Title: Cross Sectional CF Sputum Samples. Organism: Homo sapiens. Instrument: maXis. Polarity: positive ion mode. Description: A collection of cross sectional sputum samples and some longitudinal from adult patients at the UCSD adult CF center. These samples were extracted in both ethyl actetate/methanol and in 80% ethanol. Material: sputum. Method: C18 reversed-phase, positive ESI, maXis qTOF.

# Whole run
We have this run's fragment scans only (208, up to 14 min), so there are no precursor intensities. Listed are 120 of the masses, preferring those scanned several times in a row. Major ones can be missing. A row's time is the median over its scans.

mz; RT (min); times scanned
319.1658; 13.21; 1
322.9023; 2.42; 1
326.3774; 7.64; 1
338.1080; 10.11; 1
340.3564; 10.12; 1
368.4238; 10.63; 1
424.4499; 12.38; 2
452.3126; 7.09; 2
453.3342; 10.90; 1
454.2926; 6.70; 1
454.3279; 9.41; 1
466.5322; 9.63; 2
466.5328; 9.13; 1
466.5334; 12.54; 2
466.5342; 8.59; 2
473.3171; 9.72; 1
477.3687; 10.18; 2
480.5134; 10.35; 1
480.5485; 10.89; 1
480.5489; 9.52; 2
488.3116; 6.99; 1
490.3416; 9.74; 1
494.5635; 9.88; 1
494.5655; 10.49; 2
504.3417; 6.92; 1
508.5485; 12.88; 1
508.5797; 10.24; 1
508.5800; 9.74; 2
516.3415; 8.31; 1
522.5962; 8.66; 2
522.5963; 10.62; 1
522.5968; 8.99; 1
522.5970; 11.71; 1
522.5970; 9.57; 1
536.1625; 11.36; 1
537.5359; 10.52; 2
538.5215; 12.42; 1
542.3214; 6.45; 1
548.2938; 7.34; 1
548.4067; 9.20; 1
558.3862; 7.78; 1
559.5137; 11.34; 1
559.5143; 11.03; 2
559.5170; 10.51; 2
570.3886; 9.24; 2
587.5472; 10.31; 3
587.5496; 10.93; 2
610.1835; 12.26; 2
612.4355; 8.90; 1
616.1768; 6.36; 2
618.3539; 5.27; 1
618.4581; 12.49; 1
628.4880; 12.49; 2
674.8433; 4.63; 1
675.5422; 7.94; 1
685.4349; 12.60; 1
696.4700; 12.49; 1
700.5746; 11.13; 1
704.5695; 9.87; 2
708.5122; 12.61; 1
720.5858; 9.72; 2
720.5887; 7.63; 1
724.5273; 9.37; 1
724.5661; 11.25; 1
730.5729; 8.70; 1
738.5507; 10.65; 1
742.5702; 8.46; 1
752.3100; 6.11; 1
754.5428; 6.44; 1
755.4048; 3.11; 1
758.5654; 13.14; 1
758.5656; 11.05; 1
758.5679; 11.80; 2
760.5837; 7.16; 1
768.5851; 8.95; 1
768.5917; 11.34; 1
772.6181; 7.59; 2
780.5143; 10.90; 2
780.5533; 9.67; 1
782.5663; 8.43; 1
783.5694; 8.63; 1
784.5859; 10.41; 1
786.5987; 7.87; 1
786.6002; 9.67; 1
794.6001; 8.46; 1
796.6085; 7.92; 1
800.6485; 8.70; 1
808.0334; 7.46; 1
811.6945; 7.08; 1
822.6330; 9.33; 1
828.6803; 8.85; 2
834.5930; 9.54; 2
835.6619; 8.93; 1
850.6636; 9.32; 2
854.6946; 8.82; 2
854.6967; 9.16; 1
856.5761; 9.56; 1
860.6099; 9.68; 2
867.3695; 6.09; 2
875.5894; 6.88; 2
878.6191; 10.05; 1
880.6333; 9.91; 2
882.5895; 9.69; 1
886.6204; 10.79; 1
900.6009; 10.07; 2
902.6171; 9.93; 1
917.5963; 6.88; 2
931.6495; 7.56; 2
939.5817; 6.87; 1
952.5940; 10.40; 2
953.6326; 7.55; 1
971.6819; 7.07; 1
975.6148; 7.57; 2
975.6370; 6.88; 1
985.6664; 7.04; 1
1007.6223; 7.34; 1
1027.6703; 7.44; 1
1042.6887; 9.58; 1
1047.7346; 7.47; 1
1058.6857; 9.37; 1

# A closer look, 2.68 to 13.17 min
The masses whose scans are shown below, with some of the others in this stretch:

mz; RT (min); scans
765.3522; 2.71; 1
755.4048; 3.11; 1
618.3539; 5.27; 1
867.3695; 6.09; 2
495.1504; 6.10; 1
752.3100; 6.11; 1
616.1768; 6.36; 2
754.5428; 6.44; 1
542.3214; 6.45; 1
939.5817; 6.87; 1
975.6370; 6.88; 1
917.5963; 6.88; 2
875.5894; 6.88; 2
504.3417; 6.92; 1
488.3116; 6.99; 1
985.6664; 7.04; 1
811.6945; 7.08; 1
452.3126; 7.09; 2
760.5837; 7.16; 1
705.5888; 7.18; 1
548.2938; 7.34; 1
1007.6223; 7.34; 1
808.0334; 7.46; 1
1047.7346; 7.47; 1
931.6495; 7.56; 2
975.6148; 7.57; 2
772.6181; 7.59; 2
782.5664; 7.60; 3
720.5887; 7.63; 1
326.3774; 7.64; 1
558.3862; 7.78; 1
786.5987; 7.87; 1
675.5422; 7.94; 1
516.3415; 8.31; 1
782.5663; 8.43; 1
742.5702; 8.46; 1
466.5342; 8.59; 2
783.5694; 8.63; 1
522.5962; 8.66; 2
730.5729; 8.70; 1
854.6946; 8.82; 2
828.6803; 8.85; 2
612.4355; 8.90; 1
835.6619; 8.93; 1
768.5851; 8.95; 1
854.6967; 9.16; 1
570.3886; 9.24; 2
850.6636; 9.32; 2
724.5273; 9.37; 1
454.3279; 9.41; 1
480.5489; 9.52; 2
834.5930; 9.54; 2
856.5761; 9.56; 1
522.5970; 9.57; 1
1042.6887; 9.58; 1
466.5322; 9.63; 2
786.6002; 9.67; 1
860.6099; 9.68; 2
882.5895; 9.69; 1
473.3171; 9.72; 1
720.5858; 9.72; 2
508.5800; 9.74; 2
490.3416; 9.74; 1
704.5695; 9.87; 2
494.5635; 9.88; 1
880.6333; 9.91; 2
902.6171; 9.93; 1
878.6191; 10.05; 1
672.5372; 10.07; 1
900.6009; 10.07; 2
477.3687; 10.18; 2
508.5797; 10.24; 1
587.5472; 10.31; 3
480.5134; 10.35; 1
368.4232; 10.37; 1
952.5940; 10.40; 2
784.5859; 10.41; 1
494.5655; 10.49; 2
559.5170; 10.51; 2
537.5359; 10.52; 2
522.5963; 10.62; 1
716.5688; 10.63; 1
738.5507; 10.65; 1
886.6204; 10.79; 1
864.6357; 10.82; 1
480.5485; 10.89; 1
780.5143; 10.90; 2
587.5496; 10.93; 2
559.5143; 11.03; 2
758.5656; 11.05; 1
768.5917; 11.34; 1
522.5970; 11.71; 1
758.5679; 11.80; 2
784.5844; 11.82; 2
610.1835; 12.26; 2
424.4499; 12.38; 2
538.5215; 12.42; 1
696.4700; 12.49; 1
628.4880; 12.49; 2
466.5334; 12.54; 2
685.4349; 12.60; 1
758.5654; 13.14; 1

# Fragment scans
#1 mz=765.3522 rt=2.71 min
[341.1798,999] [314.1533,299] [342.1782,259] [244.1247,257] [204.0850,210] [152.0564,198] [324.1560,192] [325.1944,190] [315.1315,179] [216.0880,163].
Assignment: No annotation.

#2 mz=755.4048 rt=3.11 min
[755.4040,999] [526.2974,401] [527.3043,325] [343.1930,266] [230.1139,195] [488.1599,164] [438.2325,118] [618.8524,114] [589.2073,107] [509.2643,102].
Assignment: No annotation.

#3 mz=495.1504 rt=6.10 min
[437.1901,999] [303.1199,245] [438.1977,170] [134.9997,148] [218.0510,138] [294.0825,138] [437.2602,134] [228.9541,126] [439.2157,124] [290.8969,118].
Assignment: No confident match or formula.

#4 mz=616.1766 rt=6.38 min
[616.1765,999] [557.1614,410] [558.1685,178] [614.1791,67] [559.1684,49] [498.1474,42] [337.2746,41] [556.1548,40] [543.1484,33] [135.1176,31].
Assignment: Fragments with one fitting formula: 135.1176 C10H15+.

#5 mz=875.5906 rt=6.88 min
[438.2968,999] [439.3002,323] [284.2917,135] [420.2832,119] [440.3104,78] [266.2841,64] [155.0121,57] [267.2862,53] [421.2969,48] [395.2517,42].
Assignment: Tentatively the lipid LPE O-16:1 (C21H44NO6P, [2M+H]+). This ion alone may not settle the call. Confidence 0.55.
Peaks:
  266.2841 = C18H36N+
  438.2968 = C21H45NO6P+

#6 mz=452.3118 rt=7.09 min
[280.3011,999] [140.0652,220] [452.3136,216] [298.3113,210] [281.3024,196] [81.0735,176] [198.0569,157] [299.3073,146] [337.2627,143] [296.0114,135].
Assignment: Tentatively the lipid LPE O-17:1 (C22H46NO6P, [M+H]+).

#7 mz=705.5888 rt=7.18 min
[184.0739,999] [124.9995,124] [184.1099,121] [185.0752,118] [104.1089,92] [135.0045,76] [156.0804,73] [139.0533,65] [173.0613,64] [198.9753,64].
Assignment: Level 3: SM 34:0;O2 | C39H81N2O6P | [M+H]+.
Peaks:
  124.9995 = C2H6O4P+
  139.0533 = C11H7+
  156.0804 = C11H10N+
  184.1099 = C6H19NO3P+

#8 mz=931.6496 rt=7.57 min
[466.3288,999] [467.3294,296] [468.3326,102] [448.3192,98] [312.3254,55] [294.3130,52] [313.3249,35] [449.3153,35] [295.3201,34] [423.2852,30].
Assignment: Ion formula probably C46H97N2O12P2+. Confidence 0.80.
Peaks:
  312.3254 = C20H42NO+

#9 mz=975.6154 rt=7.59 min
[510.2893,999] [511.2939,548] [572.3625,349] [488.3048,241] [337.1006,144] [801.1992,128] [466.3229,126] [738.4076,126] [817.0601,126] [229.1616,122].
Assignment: Tentatively 001, RAD, COC1CC2CCC(C)C(O)(O2)C(=O)C(=O)N2CCCCC2C(=O)OC(C(C)CC2CCC(OCCO)C(OC)C2)CC(=O)C(C)C=C(C)C(O)C(OC)C(=O)C(C)CC(C)C=CC=CC=C1C (C53H83NO14, [M+NH4]+). Confidence 0.56.
Candidates for C53H83NO14 [M+NH4]+, with the chance of each:
  001, RAD, COC1CC2CCC(C)C(O)(O2)C(=O)C(=O)N2CCCCC2C(=O)OC(C(C)CC2CCC(OCCO)C(OC)C2)CC(=O)C(C)C=C(C)C(O)C(OC)C(=O)C(C)CC(C)C=CC=CC=C1C, p=56%
  none of these, p=44%
Peaks:
  488.3048 = C21H46NO11+
  510.2893 = C23H44NO11+
  511.2939 = C33H39N2O3+
  572.3625 = C26H54NO12+
  738.4076 = C38H60NO13+

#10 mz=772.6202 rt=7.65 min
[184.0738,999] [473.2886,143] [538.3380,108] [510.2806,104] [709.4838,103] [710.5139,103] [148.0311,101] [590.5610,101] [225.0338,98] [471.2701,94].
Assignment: Probably PC O-36:2, C44H86NO7P, as [M+H]+. Confidence 0.74.
Peaks:
  473.2886 = C24H44NO6P+•
  590.5610 = C35H77NO3P+

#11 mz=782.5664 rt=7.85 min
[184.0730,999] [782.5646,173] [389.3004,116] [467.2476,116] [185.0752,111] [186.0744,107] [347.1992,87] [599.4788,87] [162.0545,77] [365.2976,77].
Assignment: Probably PC 36:4, C44H80NO8P, as [M+H]+. Confidence 0.81.
Peaks:
  162.0545 = C9H8NO2+
  782.5646 = C44H81NO8P+ (precursor)

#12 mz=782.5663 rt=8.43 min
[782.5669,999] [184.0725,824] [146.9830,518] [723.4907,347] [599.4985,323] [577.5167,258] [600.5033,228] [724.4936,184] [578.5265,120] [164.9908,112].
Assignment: The ion is C42H82NNaO8P+. Confidence 1.00. Likely class: Glycerophospholipids.
Peaks:
  146.9830 = C4H4O4P+
  723.4907 = C39H73NaO8P+ loss of C3H9N
  724.4936 = C38H72NNaO8P+ loss of C4H10
  782.5669 = C42H82NNaO8P+ (precursor)

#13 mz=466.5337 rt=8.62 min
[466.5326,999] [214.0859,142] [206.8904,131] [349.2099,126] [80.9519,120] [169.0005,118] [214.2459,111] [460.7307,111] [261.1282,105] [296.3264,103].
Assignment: Ion formula probably C32H68N+. Some main peaks are unassigned, so the spectrum may be mixed.

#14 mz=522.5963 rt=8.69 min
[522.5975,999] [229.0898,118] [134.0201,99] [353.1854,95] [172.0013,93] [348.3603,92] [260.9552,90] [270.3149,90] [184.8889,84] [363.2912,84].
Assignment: Ion formula probably C36H76N+.

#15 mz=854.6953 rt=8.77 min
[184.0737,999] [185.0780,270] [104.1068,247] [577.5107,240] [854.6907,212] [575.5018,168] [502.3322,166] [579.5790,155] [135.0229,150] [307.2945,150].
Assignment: Level 3: PC O-42:3 | C50H96NO7P | [M+H]+.
Peaks:
  104.1068 = C5H14NO+
  502.3322 = C26H49NO6P+
  575.5018 = C37H67O4+
  854.6907 = C50H97NO7P+ (precursor)

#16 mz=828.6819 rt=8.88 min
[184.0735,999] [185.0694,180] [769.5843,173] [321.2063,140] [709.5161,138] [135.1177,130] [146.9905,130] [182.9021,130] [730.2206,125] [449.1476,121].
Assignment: Level 3: PC O-40:2 | C48H94NO7P | [M+H]+. Only the total of carbons and double bonds is known.
Peaks:
  135.1177 = C10H15+
  185.0694 = C8H11NO4+•
  321.2063 = C19H29O4+

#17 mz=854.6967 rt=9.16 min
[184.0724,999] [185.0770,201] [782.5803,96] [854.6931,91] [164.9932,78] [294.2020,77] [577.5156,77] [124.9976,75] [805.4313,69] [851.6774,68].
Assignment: Lipid: PC O-42:3 (C50H96NO7P, [M+H]+).
Peaks:
  577.5156 = C37H69O4+
  854.6931 = C50H97NO7P+ (precursor)

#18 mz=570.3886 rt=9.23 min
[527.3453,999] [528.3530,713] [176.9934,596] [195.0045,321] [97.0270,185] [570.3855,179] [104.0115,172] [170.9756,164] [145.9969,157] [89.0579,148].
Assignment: Tentatively the lipid LPE O-24:2 (C29H58NO6P, [M+Na]+). This ion alone may not settle the call. Confidence 0.65.
Peaks:
  97.0270 = C3H6NaO2+
  145.9969 = C2H6NNaO3P+
  527.3453 = C27H53NaO6P+ loss of C2H5N
  570.3855 = C29H58NNaO6P+ (precursor)

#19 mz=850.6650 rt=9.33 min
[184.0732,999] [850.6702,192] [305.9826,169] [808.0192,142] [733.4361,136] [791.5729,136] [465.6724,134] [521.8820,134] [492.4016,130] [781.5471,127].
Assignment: Ion formula probably C50H93NO7P+.

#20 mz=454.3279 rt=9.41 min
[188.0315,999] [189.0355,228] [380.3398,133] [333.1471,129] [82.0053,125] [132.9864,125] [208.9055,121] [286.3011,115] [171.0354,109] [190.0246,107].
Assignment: The ion is C27H45NNaO3+. This ion alone may not settle the call. Confidence 0.93.
Peaks:
  82.0053 = C4H2O2+•
  188.0315 = C8H7NNaO3+

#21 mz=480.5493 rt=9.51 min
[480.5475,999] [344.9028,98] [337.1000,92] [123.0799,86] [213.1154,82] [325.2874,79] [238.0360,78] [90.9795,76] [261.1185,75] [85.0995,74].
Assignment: Ion formula probably C33H70N+.

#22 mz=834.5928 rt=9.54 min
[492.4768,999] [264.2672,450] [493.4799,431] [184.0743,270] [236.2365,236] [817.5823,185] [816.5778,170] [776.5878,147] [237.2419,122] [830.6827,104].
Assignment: Ion C44H84NO13+, likely [M+H]+ of C44H83NO13; structure open. Confidence 0.99. Likely class: Sphingolipids.
Peaks:
  236.2365 = C16H30N+
  264.2672 = C18H34N+
  492.4768 = C32H62NO2+
  776.5878 = C42H82NO11+ loss of C2H2O2
  816.5778 = C44H82NO12+ loss of H2O

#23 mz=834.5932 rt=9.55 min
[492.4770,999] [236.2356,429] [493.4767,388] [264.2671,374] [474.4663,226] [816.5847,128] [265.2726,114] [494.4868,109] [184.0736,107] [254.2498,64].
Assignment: Ion C44H84NO13+, likely [M+H]+ of C44H83NO13; structure open. Confidence 0.96. Likely class: Sphingolipids.
Peaks:
  236.2356 = C16H30N+
  264.2671 = C18H34N+
  474.4663 = C32H60NO+
  492.4770 = C32H62NO2+
  816.5847 = C44H82NO12+ loss of H2O

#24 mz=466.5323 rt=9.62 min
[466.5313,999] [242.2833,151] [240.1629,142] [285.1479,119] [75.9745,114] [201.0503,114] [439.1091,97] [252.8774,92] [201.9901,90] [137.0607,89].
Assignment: Ion formula probably C32H68N+. A better scan would help confirm this.

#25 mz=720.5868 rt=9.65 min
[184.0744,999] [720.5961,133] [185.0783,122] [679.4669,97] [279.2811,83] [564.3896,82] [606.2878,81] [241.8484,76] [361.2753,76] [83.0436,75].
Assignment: Ion formula probably C40H83NO7P+. Confidence 0.85. Likely class: Glycerophospholipids.
Peaks:
  361.2753 = C23H37O3+
  720.5961 = C40H83NO7P+ (precursor)

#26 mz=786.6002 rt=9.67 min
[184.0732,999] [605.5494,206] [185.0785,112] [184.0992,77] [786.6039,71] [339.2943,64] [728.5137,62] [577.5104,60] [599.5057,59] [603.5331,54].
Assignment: The ion is C44H85NO8P+. Confidence 1.00. Likely class: Glycerophospholipids.
Peaks:
  603.5331 = C39H71O4+
  605.5494 = C39H73O4+
  786.6039 = C44H85NO8P+ (precursor)

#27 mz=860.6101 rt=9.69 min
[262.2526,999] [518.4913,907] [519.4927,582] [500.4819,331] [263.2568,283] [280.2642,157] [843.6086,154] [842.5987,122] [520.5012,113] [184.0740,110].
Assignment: Tentatively the lipid Hex2Cer 34:2;O2 (C46H85NO13, [M+H]+). Confidence 0.74.
Peaks:
  262.2526 = C18H32N+
  280.2642 = C18H34NO+
  500.4819 = C34H62NO+
  518.4913 = C34H64NO2+
  842.5987 = C46H84NO12+ loss of H2O
  843.6086 = C46H85NO12+•

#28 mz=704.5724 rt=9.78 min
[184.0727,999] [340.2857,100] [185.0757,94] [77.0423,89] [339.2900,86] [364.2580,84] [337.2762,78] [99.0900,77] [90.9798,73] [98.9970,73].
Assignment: Unknown.

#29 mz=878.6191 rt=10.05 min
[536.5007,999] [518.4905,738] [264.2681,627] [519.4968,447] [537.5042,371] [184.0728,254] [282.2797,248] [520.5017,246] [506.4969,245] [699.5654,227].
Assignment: No confident match or formula.

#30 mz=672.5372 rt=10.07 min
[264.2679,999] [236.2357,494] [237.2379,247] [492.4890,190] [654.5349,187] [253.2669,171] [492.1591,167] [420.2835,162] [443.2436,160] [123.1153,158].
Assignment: Level 3: HexCer 32:1;O2 | C38H73NO8 | [M+H]+.
Peaks:
  236.2357 = C16H30N+
  264.2679 = C18H34N+

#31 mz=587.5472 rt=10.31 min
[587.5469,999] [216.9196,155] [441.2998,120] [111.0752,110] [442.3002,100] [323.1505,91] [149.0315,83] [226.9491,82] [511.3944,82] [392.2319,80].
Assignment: Ion formula probably C36H72N2NaO2+. This ion alone may not settle the call.

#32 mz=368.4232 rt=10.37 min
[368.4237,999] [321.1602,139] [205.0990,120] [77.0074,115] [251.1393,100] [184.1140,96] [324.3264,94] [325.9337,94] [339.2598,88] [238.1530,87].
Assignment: Ion formula probably C25H54N+. A better scan would help confirm this.

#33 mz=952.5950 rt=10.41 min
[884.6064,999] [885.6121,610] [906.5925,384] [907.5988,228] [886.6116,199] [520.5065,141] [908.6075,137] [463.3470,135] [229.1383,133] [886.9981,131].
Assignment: Mass differences fit CO2 to 908.6075, CH2O2 to 906.5925.

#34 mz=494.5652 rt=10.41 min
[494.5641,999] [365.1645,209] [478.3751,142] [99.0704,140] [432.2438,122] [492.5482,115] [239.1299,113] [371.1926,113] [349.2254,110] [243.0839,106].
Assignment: Ion formula probably C34H72N+. A better scan would help confirm this.

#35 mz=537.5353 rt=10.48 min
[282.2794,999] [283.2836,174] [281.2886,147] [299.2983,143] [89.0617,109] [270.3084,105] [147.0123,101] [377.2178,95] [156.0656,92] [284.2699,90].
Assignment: Ion formula probably C34H69N2O2+. Confidence 0.58.
Candidates for C34H68N2O2 [M+H]+, with the chance of each:
  N-[2-(hexadecanoylamino)ethyl]hexadecanamide, CCCCCCCCCCCCCCCC(=O)NCCNC(=O)CCCCCCCCCCCCCCC, p=38%
  none of these, p=62%
Peaks:
  282.2794 = C18H36NO+

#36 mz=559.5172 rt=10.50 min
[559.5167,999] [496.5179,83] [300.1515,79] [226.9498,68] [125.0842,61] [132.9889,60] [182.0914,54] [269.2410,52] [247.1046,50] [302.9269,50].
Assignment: Ion formula probably C34H68N2NaO2+. This ion alone may not settle the call.

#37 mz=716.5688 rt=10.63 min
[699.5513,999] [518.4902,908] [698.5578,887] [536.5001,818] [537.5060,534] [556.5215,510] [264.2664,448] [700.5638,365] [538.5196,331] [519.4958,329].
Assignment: Ion formula probably C40H78NO9+.

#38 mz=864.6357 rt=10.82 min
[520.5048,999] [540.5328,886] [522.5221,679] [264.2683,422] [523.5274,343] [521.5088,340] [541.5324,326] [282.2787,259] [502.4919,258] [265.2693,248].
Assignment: Ion formula probably C46H90NO13+. A better scan would help confirm this.

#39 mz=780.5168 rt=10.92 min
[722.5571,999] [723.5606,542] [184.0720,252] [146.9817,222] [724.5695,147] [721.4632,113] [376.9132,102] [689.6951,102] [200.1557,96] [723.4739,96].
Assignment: Ion formula probably C43H75NO9P+. Some main peaks are unassigned, so the spectrum may be mixed.

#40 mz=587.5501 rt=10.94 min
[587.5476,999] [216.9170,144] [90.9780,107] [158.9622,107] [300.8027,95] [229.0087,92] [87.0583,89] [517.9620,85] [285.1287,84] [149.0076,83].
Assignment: Ion formula probably C36H72N2NaO2+. This ion alone may not settle the call.

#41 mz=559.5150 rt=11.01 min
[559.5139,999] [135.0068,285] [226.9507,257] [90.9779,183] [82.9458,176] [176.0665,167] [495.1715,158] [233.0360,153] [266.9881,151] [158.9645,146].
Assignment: Ion formula probably C34H68N2NaO2+. This ion alone may not settle the call. Some main peaks are unassigned, so the spectrum may be mixed.

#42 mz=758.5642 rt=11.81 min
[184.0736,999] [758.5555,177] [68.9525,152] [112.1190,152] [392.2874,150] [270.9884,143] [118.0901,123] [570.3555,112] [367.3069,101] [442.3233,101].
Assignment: PC 34:2, C42H80NO8P, [M+H]+; phosphatidylcholine by its class-specific fragments.

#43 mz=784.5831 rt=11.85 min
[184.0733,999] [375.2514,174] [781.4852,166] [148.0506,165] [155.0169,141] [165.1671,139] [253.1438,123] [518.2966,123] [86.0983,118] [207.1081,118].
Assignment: Ion C44H83NO8P+, likely [M+H]+ of C44H82NO8P; structure open. Confidence 0.74.
Peaks:
  253.1438 = C14H21O4+
  375.2514 = C23H35O4+
  518.2966 = C26H47O8P+•

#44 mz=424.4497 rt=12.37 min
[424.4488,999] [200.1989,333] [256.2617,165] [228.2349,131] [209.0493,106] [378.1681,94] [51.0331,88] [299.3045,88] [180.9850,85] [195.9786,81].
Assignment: Ion formula probably C28H58NO+. A better scan would help confirm this.

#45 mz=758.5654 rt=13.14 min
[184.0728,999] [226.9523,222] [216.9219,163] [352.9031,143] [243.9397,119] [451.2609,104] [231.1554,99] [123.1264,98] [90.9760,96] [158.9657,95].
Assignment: Lipid PC 34:2 (C42H80NO8P, [M+H]+); chains and positions are not fixed. Confidence 0.94.

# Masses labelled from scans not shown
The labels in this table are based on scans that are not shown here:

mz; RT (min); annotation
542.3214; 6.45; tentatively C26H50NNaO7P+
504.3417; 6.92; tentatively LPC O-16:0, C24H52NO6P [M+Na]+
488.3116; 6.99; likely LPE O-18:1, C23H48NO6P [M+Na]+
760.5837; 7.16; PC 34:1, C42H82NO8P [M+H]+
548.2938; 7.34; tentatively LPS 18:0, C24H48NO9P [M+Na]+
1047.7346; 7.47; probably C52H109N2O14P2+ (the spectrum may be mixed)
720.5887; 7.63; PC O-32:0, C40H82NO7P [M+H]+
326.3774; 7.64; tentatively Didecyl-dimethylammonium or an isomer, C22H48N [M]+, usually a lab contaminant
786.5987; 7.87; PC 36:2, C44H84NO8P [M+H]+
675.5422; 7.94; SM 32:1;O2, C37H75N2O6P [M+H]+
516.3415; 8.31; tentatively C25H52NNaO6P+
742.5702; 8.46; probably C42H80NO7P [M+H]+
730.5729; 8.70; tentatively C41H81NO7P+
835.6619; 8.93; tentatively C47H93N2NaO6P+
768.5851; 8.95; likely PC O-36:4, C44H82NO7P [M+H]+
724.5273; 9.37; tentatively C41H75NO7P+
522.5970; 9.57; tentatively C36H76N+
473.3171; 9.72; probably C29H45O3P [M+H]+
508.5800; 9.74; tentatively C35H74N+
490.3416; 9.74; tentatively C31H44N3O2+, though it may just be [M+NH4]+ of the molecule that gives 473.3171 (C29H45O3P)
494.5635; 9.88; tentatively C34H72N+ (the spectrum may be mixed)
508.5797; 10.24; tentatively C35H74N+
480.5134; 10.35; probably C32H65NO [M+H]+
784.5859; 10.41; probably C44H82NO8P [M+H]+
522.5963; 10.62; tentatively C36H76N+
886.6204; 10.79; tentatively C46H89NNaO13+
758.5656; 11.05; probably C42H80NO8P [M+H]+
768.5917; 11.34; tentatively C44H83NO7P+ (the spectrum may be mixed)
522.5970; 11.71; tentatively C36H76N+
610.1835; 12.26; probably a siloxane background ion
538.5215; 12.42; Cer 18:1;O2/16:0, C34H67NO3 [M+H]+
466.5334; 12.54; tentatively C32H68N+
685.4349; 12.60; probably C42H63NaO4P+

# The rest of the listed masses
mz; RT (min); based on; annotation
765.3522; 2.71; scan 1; not assigned
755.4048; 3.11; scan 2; not assigned
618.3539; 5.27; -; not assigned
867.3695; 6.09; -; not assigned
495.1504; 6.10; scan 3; not assigned
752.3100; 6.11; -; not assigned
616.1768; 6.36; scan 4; not assigned
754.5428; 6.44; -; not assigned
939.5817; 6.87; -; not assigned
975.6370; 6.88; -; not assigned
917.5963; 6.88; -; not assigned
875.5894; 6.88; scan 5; tentatively LPE O-16:1, C21H44NO6P [2M+H]+
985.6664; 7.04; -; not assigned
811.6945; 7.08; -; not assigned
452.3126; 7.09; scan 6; tentatively LPE O-17:1, C22H46NO6P [M+H]+
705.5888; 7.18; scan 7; SM 34:0;O2, C39H81N2O6P [M+H]+
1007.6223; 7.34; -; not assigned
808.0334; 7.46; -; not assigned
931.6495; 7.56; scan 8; tentatively C46H97N2O12P2+
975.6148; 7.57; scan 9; tentatively 001, RAD, C53H83NO14 [M+NH4]+
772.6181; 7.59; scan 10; likely PC O-36:2, C44H86NO7P [M+H]+
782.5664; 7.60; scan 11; likely PC 36:4, C44H80NO8P [M+H]+
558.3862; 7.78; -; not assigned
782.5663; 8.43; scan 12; C42H82NNaO8P+
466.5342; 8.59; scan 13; tentatively C32H68N+ (the spectrum may be mixed)
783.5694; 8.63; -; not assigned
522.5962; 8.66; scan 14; tentatively C36H76N+
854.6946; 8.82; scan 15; PC O-42:3, C50H96NO7P [M+H]+
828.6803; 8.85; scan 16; PC O-40:2, C48H94NO7P [M+H]+
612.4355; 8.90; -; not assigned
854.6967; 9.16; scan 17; PC O-42:3, C50H96NO7P [M+H]+
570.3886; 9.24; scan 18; tentatively LPE O-24:2, C29H58NO6P [M+Na]+
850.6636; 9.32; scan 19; tentatively C50H93NO7P+
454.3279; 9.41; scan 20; probably C27H45NNaO3+
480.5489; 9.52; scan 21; tentatively C33H70N+
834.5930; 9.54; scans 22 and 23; probably C44H83NO13 [M+H]+
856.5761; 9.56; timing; probably [M+Na]+ of the molecule that gives 834.5930 (C44H83NO13)
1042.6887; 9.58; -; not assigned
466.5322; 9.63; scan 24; tentatively C32H68N+
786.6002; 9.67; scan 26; C44H85NO8P+
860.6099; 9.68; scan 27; tentatively Hex2Cer 34:2;O2, C46H85NO13 [M+H]+
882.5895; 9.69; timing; probably [M+Na]+ of the molecule that gives 860.6099 (tentatively Hex2Cer 34:2;O2)
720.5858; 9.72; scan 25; tentatively C40H83NO7P+
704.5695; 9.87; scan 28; not assigned
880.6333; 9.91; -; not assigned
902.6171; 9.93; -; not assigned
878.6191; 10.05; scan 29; not assigned
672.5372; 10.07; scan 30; HexCer 32:1;O2, C38H73NO8 [M+H]+
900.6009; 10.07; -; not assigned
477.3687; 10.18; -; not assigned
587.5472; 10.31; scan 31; tentatively C36H72N2NaO2+
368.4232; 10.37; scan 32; tentatively C25H54N+
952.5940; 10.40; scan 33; not assigned
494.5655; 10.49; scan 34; tentatively C34H72N+
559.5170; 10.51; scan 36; tentatively C34H68N2NaO2+
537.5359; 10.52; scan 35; tentatively C34H69N2O2+
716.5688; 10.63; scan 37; tentatively C40H78NO9+
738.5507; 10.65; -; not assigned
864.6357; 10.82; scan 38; tentatively C46H90NO13+
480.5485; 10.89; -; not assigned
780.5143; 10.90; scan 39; tentatively C43H75NO9P+ (the spectrum may be mixed)
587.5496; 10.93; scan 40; tentatively C36H72N2NaO2+
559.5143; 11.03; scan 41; tentatively C34H68N2NaO2+ (the spectrum may be mixed)
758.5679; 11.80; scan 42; PC 34:2, C42H80NO8P [M+H]+
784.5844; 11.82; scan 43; probably C44H82NO8P [M+H]+
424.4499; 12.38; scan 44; tentatively C28H58NO+
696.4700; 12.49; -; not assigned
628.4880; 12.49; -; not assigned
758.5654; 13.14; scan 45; PC 34:2, C42H80NO8P [M+H]+

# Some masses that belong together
- At 9.54 min, 2 masses probably come from one molecule, C44H83NO13: 834.5930 [M+H]+ and 856.5761 [M+Na]+.
- At 9.68 min, 2 masses probably come from one molecule, tentatively Hex2Cer 34:2;O2 (C46H85NO13): 860.6099 [M+H]+ and 882.5895 [M+Na]+.